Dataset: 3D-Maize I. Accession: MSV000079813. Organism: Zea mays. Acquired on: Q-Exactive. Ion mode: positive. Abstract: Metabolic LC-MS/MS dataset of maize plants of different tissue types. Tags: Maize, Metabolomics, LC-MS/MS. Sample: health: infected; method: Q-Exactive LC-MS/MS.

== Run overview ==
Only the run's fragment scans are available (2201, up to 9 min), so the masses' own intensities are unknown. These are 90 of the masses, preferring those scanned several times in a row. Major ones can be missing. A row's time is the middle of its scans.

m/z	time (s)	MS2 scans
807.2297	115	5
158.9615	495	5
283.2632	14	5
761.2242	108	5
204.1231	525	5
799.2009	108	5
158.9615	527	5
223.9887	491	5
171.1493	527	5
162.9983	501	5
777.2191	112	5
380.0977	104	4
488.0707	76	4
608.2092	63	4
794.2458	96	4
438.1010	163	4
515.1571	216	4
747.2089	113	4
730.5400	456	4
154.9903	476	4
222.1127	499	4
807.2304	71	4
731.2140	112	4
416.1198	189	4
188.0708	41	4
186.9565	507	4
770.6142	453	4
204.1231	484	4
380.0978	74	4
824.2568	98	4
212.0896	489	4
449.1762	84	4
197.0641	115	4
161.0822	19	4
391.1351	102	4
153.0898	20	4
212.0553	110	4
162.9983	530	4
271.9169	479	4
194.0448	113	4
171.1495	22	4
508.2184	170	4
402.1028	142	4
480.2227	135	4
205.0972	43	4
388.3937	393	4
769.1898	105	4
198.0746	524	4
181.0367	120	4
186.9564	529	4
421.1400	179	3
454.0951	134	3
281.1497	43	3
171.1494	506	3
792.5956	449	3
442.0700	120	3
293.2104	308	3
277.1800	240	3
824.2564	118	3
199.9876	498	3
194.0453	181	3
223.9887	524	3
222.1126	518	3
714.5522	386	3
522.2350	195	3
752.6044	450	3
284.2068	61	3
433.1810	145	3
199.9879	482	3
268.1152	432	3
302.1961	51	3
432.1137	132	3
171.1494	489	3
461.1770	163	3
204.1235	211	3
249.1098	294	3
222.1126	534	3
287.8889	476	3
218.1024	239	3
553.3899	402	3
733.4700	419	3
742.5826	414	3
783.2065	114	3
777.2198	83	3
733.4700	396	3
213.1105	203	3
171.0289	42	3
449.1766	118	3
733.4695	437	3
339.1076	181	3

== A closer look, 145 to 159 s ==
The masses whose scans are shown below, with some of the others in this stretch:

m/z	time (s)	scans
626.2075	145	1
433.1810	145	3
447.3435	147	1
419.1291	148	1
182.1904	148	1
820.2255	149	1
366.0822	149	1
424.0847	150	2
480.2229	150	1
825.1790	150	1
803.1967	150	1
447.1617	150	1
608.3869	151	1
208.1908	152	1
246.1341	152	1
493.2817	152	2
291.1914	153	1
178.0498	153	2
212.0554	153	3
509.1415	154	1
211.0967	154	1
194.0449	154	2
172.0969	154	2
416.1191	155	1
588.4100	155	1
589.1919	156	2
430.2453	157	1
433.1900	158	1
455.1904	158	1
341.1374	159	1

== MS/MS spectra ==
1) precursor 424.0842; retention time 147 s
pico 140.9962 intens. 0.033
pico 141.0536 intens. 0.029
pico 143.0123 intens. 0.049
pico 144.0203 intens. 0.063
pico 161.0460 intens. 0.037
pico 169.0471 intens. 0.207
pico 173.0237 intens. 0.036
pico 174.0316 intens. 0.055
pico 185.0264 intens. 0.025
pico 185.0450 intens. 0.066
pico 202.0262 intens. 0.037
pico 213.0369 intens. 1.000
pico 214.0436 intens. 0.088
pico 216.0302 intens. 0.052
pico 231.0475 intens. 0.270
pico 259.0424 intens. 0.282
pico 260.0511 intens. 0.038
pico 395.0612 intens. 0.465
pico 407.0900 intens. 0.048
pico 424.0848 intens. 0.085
Ion C16H19NNaO11+, likely [M+Na]+ of C16H19NO11; structure open. Another ion of the same compound would help confirm this. (p = 0.89).
Annotated peaks: 169.0471 C6H10NaO4+ | 185.0450 C8H9O5+ | 213.0369 C7H10NaO6+ | 216.0302 C11H6NO4+ | 231.0475 C7H12NaO7+ | 259.0424 C8H12NaO8+ | 395.0612 C15H16NaO11+ (loss of CH3N) | 424.0848 C16H19NNaO11+ precursor

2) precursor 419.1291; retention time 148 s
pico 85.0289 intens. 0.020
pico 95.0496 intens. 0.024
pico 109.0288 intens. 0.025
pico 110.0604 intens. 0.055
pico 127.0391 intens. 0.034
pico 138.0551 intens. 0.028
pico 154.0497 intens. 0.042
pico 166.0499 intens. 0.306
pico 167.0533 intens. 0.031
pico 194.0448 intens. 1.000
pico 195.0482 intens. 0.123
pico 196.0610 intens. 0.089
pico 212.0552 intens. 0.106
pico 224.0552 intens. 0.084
Elutes with scan 1, and the two masses fit one molecule, C16H19NO11, as [M+Na]+ there and [M+NH4]+ here. That would make the ion C16H23N2O11+.
Annotated peaks: 110.0604 C6H8NO+ | 154.0497 C7H8NO3+ | 166.0499 C8H8NO3+ | 194.0448 C9H8NO4+ | 196.0610 C9H10NO4+ | 212.0552 C9H10NO5+ | 224.0552 C10H10NO5+

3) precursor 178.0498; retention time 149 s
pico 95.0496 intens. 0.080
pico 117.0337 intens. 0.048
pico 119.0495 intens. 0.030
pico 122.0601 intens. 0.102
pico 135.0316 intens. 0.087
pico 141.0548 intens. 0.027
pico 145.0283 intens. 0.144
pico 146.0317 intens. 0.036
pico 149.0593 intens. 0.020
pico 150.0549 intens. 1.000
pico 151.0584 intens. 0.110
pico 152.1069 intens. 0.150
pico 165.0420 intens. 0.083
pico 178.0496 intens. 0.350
The ion is C9H8NO3+. (p = 1.00).
Annotated peaks: 95.0496 C6H7O+ (loss of C3HNO2) | 117.0337 C8H5O+ (loss of CH3NO2) | 122.0601 C7H8NO+ (loss of C2O2) | 150.0549 C8H8NO2+ (loss of CO) | 178.0496 C9H8NO3+ precursor

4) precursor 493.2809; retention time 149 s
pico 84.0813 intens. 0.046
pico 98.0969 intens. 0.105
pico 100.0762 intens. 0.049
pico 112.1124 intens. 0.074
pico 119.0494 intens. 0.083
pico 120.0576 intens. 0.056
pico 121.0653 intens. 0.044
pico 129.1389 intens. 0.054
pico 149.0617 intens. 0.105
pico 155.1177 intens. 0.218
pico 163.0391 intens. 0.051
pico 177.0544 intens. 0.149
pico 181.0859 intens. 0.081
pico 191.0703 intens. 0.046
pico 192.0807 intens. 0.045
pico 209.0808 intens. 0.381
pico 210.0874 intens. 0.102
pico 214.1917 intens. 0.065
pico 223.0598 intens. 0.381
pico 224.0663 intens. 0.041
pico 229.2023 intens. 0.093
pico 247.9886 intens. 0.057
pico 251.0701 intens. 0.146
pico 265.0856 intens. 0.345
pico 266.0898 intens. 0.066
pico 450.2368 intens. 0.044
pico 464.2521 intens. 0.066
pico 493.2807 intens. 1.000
[M+H]+ of C28H36N4O4; a weak lead is O=C1C2c3cc(ccc3OC2c2ccc(O)cc2)C2CC(O)=NCCCN1CCCCNCCCN2 or something close to it. (p = 0.51).
Candidates for C28H36N4O4 [M+H]+, with the chance of each: O=C1C2c3cc(ccc3OC2c2ccc(O)cc2)C2CC(O)=NCCCN1CCCCNCCCN2, p=38% | O=C1CC2NCCCNCCCCN(CCCN1)C(=O)C=Cc1ccc(O)c(c1)Oc1ccc2cc1, p=12% | O=C1CC2NCCCNCCCCN(CCCN1)C(=O)C1c3c(cccc32)OC1c1ccc(O)cc1, p=6% | other, p=44%
Annotated peaks: 84.0813 C5H10N+ | 98.0969 C6H12N+ | 100.0762 C5H10NO+ | 112.1124 C7H14N+ | 119.0494 C8H7O+ | 120.0576 C8H8O+• | 121.0653 C8H9O+ | 129.1389 C7H17N2+ | 155.1177 C8H15N2O+ | 163.0391 C9H7O3+ | 177.0544 C10H9O3+ | 181.0859 C10H13O3+ | 191.0703 C11H11O3+ | 192.0807 C14H10N+ | 209.0808 C11H13O4+ | 210.0874 C9H12N3O3+ | 214.1917 C11H24N3O+ | 223.0598 C9H9N3O4+• | 224.0663 C9H10N3O4+ | 229.2023 C11H25N4O+ | 251.0701 C16H11O3+ | 493.2807 C28H37N4O4+ precursor

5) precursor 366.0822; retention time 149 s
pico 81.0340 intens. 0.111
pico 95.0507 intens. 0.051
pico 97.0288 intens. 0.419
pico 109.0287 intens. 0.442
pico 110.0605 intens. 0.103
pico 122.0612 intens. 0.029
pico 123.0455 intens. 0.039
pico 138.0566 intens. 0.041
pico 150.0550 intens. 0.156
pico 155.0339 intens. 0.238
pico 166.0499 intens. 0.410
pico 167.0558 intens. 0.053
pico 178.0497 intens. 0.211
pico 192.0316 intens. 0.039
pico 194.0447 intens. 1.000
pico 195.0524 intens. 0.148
By mass alone: 110.0605 C6H8NO+, 97.0288 C5H5O2+, 81.0340 C5H5O+.

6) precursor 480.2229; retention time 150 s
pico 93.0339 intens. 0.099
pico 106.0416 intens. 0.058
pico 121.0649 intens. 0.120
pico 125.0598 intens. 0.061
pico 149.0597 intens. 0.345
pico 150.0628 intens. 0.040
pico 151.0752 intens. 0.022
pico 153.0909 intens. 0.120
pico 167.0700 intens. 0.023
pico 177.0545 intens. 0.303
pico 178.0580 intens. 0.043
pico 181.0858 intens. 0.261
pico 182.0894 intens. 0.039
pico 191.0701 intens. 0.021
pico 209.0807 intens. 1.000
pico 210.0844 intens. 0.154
Ion C24H34NO9+, likely [M+NH4]+ of C24H30O9; structure open. (p = 0.96).
Annotated peaks: 93.0339 C6H5O+ | 121.0649 C8H9O+ | 125.0598 C7H9O2+ | 149.0597 C9H9O2+ | 153.0909 C9H13O2+ | 177.0545 C10H9O3+ | 181.0858 C10H13O3+ | 209.0807 C11H13O4+

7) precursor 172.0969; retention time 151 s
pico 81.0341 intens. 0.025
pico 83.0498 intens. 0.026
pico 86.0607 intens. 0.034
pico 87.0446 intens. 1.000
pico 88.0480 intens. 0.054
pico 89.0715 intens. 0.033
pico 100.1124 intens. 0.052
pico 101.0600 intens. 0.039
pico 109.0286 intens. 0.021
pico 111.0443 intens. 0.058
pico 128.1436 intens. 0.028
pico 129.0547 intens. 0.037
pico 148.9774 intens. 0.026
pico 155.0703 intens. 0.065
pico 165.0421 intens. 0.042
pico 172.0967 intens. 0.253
The ion is C8H14NO3+. (p = 0.99).
Annotated peaks: 87.0446 C4H7O2+ (loss of C4H7NO) | 100.1124 C6H14N+ (loss of C2O3) | 111.0443 C6H7O2+ (loss of C2H7NO) | 155.0703 C8H11O3+ (loss of NH3) | 172.0967 C8H14NO3+ precursor

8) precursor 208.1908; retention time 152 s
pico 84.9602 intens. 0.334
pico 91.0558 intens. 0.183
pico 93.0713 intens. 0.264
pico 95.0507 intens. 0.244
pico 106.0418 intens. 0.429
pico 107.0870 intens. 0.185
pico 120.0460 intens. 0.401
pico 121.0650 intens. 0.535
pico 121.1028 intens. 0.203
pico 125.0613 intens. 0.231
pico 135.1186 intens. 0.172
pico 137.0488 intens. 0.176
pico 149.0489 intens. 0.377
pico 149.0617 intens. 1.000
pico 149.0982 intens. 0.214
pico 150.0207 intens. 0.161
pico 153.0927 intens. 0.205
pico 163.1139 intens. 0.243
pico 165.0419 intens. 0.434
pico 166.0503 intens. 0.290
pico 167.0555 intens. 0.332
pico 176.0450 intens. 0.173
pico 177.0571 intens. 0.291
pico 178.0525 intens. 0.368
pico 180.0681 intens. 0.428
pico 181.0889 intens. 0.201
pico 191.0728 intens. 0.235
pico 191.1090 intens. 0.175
Tentative composition C10H26NO3+. The call may need more than this one scan. Some main peaks are unassigned, so the spectrum may be mixed.

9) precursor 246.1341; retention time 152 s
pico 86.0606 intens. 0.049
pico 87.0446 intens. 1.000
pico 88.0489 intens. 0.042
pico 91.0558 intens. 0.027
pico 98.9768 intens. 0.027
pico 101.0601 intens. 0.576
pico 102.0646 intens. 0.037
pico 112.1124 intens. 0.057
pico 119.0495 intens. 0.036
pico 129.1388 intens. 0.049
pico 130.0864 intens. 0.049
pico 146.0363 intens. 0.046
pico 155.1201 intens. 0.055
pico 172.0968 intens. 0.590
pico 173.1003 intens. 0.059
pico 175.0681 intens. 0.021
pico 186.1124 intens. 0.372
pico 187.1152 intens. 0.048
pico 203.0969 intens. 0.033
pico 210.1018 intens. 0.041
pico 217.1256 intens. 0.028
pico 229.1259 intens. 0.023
Ion C11H20NO5+, likely [M+H]+ of C11H19NO5; structure open. (p = 0.88). Class: Carboxylic acids and derivatives.
Candidates for C11H19NO5 [M+H]+, with the chance of each: CCC(=O)OCCN(CCOC(C)=O)C(C)=O (in silico), p=14% | CCC(=O)N(CCOC(C)=O)CCOC(C)=O (in silico), p=5% | other, p=81%
Annotated peaks: 86.0606 C4H8NO+ | 87.0446 C4H7O2+ | 101.0601 C5H9O2+ | 112.1124 C7H14N+ | 130.0864 C6H12NO2+ | 172.0968 C8H14NO3+ (loss of C3H6O2) | 186.1124 C9H16NO3+ (loss of C2H4O2)

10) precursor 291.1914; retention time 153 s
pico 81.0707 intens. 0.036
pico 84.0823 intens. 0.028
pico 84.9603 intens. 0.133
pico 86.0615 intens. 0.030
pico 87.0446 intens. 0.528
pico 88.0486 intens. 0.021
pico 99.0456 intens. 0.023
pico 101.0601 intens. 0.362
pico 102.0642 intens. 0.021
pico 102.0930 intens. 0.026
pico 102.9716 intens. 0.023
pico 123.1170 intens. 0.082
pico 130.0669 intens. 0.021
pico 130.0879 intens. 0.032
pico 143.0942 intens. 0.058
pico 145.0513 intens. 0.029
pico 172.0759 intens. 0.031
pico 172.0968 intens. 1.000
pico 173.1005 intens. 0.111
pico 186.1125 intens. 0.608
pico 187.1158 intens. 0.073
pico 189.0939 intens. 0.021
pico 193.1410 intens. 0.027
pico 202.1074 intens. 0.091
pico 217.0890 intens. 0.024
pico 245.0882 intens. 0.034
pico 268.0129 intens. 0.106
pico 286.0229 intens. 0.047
Candidate ion formulas, none certain: C13H27N2O5+, score 0.57. If right, neutral C13H26N2O5, [M+H]+. If C13H27N2O5+: assigned product ions: 202.1074 C9H16NO4+, 186.1125 C9H16NO3+, 172.0968 C8H14NO3+, 123.1170 C9H15+, 101.0601 C5H9O2+, 87.0446 C4H7O2+.

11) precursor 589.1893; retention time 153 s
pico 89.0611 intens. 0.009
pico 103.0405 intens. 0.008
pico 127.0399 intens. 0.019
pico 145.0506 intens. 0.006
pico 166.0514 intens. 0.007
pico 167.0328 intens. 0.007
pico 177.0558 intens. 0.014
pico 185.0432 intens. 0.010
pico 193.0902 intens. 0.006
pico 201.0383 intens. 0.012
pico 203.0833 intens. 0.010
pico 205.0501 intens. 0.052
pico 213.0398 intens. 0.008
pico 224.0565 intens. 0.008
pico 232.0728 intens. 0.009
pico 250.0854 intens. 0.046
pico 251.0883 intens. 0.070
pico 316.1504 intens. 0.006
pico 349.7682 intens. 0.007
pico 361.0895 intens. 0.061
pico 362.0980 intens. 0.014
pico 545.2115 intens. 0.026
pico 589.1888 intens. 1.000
Ion C27H34NaO13+, likely [M+Na]+ of C27H34O13; structure open. (p = 0.95).
Annotated peaks: 127.0399 C6H7O3+ | 145.0506 C6H9O4+ | 167.0328 C6H8NaO4+ | 177.0558 C10H9O3+ | 185.0432 C6H10NaO5+ | 201.0383 C6H10NaO6+ | 205.0501 C11H9O4+ | 213.0398 C9H9O6+ | 232.0728 C13H12O4+• | 250.0854 C13H14O5+• | 361.0895 C16H18NaO8+ | 362.0980 C16H19NaO8+• | 589.1888 C27H34NaO13+ precursor

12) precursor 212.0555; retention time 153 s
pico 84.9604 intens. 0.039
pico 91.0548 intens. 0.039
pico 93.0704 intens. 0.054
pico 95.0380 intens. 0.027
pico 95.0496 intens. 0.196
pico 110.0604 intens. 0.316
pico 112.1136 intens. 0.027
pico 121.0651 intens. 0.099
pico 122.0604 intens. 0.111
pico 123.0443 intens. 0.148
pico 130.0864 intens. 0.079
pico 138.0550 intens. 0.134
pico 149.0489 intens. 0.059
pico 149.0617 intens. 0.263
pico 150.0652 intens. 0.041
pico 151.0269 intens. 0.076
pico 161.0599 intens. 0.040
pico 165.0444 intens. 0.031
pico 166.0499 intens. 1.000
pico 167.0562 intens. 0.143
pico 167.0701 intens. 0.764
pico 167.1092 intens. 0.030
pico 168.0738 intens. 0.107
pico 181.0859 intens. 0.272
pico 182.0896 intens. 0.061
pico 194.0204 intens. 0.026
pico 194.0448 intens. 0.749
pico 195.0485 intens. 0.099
Ion C9H10NO5+, likely [M+H]+ of C9H9NO5; structure open. (p = 0.96).
Candidates for C9H9NO5 [M+H]+, with the chance of each: DIMBOA, COc1ccc2c(c1)OC(O)C(=O)N2O, p=32% | other, p=68%
Annotated peaks: 93.0704 C7H9+ | 95.0496 C6H7O+ | 110.0604 C6H8NO+ | 121.0651 C8H9O+ (loss of CHNO4) | 122.0604 C7H8NO+ (loss of C2H2O4) | 123.0443 C7H7O2+ (loss of C2H3NO3) | 138.0550 C7H8NO2+ (loss of C2H2O3) | 166.0499 C8H8NO3+ (loss of CH2O2) | 194.0448 C9H8NO4+ (loss of H2O)

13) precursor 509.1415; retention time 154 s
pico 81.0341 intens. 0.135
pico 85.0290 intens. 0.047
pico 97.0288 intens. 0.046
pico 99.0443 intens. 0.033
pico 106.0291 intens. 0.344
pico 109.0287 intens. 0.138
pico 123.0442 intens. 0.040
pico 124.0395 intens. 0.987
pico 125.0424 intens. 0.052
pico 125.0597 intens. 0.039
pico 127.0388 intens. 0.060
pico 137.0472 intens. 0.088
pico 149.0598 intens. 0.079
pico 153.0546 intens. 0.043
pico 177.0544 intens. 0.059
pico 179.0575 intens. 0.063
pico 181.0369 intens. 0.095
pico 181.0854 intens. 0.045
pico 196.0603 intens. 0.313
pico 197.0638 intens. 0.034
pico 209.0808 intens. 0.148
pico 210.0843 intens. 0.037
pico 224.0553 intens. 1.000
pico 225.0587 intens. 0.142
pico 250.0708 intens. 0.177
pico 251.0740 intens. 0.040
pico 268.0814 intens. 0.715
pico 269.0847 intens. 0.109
By mass alone: 81.0341 C5H5O+. Candidate ion formulas, none certain: C22H25N2O12+, score 0.31.

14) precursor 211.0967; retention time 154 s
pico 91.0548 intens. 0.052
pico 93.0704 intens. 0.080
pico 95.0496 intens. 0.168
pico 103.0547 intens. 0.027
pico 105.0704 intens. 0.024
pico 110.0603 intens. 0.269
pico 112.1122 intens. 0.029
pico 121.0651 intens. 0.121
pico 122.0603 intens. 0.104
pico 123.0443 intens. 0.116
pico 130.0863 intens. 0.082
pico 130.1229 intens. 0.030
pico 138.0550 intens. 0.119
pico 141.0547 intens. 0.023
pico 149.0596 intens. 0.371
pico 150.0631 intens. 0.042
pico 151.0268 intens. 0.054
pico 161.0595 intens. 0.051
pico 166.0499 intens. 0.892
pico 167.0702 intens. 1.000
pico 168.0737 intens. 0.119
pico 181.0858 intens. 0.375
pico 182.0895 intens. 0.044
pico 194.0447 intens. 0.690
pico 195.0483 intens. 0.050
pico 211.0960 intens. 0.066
The ion is C11H15O4+. Some main peaks are unassigned, so the spectrum may be mixed.

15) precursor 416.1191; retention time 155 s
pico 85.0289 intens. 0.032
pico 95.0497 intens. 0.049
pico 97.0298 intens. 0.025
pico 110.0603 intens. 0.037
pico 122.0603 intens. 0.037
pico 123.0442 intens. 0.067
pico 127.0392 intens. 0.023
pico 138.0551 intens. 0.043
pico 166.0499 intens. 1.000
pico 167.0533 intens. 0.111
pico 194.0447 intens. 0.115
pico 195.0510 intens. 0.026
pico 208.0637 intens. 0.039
Ion C17H22NO11+, likely [M+H]+ of C17H21NO11; structure open. (p = 0.93).
Annotated peaks: 95.0497 C6H7O+ | 123.0442 C7H7O2+ | 138.0551 C7H8NO2+ | 166.0499 C8H8NO3+ | 194.0447 C9H8NO4+

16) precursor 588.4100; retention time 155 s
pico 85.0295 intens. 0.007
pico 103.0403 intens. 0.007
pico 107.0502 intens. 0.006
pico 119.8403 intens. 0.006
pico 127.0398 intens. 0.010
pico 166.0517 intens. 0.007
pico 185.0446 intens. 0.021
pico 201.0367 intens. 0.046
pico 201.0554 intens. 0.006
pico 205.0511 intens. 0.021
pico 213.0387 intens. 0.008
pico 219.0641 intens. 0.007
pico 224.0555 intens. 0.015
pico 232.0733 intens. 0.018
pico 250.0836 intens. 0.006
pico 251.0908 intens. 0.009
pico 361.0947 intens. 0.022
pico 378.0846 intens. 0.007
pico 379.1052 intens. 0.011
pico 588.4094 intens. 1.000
Ion C30H55N5NaO5+, likely [M+Na]+ of C30H55N5O5; structure open. Another ion of the same compound would help confirm this. (p = 0.74).
Annotated peaks: 85.0295 C4H5O2+ | 107.0502 C7H7O+ | 127.0398 C6H7O3+ | 201.0554 C12H9O3+ | 588.4094 C30H55N5NaO5+ precursor

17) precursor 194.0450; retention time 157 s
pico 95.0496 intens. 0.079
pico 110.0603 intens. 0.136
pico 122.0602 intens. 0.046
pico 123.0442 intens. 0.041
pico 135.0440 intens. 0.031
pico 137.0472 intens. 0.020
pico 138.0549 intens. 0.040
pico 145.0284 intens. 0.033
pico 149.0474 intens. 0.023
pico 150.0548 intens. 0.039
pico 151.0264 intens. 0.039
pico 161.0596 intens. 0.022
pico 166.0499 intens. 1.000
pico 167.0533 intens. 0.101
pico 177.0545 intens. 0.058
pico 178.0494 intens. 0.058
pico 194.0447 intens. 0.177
Comes out with scan 12, and together they fit one molecule, C9H9NO5, as [M+H]+ there and [M+H-H2O]+ here. So this ion is probably C9H8NO4+.
Annotated peaks: 95.0496 C6H7O+ (loss of C3HNO3) | 110.0603 C6H8NO+ (loss of C3O3) | 122.0602 C7H8NO+ (loss of C2O3) | 123.0442 C7H7O2+ (loss of C2HNO2) | 166.0499 C8H8NO3+ (loss of CO) | 194.0447 C9H8NO4+ precursor

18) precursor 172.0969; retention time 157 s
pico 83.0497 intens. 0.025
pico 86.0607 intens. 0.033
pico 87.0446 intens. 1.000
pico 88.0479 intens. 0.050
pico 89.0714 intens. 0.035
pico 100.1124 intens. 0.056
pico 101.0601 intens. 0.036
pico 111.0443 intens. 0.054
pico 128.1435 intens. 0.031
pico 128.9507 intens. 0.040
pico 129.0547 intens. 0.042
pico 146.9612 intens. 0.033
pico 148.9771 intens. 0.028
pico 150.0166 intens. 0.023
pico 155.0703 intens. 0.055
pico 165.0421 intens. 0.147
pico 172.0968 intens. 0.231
The ion is C8H14NO3+. (p = 0.99).
Annotated peaks: 87.0446 C4H7O2+ (loss of C4H7NO) | 100.1124 C6H14N+ (loss of C2O3) | 111.0443 C6H7O2+ (loss of C2H7NO) | 129.0547 C6H9O3+ (loss of C2H5N) | 155.0703 C8H11O3+ (loss of NH3) | 172.0968 C8H14NO3+ precursor

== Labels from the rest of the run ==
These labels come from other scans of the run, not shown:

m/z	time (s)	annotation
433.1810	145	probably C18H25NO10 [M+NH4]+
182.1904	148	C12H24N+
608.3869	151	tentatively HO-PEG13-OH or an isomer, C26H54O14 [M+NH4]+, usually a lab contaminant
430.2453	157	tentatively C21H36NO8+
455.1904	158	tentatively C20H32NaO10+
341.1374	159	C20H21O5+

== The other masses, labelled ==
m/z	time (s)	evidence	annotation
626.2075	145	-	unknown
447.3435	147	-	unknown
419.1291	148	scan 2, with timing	probably [M+NH4]+ of the molecule that gives 424.0847 (C16H19NO11)
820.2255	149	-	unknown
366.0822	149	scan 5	unknown
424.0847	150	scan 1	probably C16H19NO11 [M+Na]+
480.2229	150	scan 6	probably C24H30O9 [M+NH4]+
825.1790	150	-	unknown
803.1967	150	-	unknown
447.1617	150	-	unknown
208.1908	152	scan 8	tentatively C10H26NO3+ (the spectrum may be mixed)
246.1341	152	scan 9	probably C11H19NO5 [M+H]+
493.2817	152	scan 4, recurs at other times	tentatively O=C1C2c3cc(ccc3OC2c2ccc(O)cc2)C2CC(O)=NCCCN1CCCCNCCCN2 or an isomer, C28H36N4O4 [M+H]+ (perhaps background, or a peak's tail)
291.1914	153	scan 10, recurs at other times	unknown (perhaps background, or a peak's tail)
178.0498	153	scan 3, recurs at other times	C9H8NO3+ (perhaps background, or a peak's tail)
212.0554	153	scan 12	probably C9H9NO5 [M+H]+
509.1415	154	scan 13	unknown
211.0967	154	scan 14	probably C11H15O4+ (the spectrum may be mixed)
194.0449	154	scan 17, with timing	probably [M+H-H2O]+ of the molecule that gives 212.0554 (C9H9NO5)
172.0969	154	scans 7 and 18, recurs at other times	C8H14NO3+ (perhaps background, or a peak's tail)
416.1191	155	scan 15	probably C17H21NO11 [M+H]+
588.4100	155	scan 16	probably C30H55N5O5 [M+Na]+
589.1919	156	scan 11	probably C27H34O13 [M+Na]+
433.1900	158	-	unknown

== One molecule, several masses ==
- At 150 s, 2 masses probably come from one molecule, C16H19NO11: 424.0847 [M+Na]+ and 419.1291 [M+NH4]+.
- At 153 s, 2 masses probably come from one molecule, C9H9NO5: 212.0554 [M+H]+ and 194.0449 [M+H-H2O]+.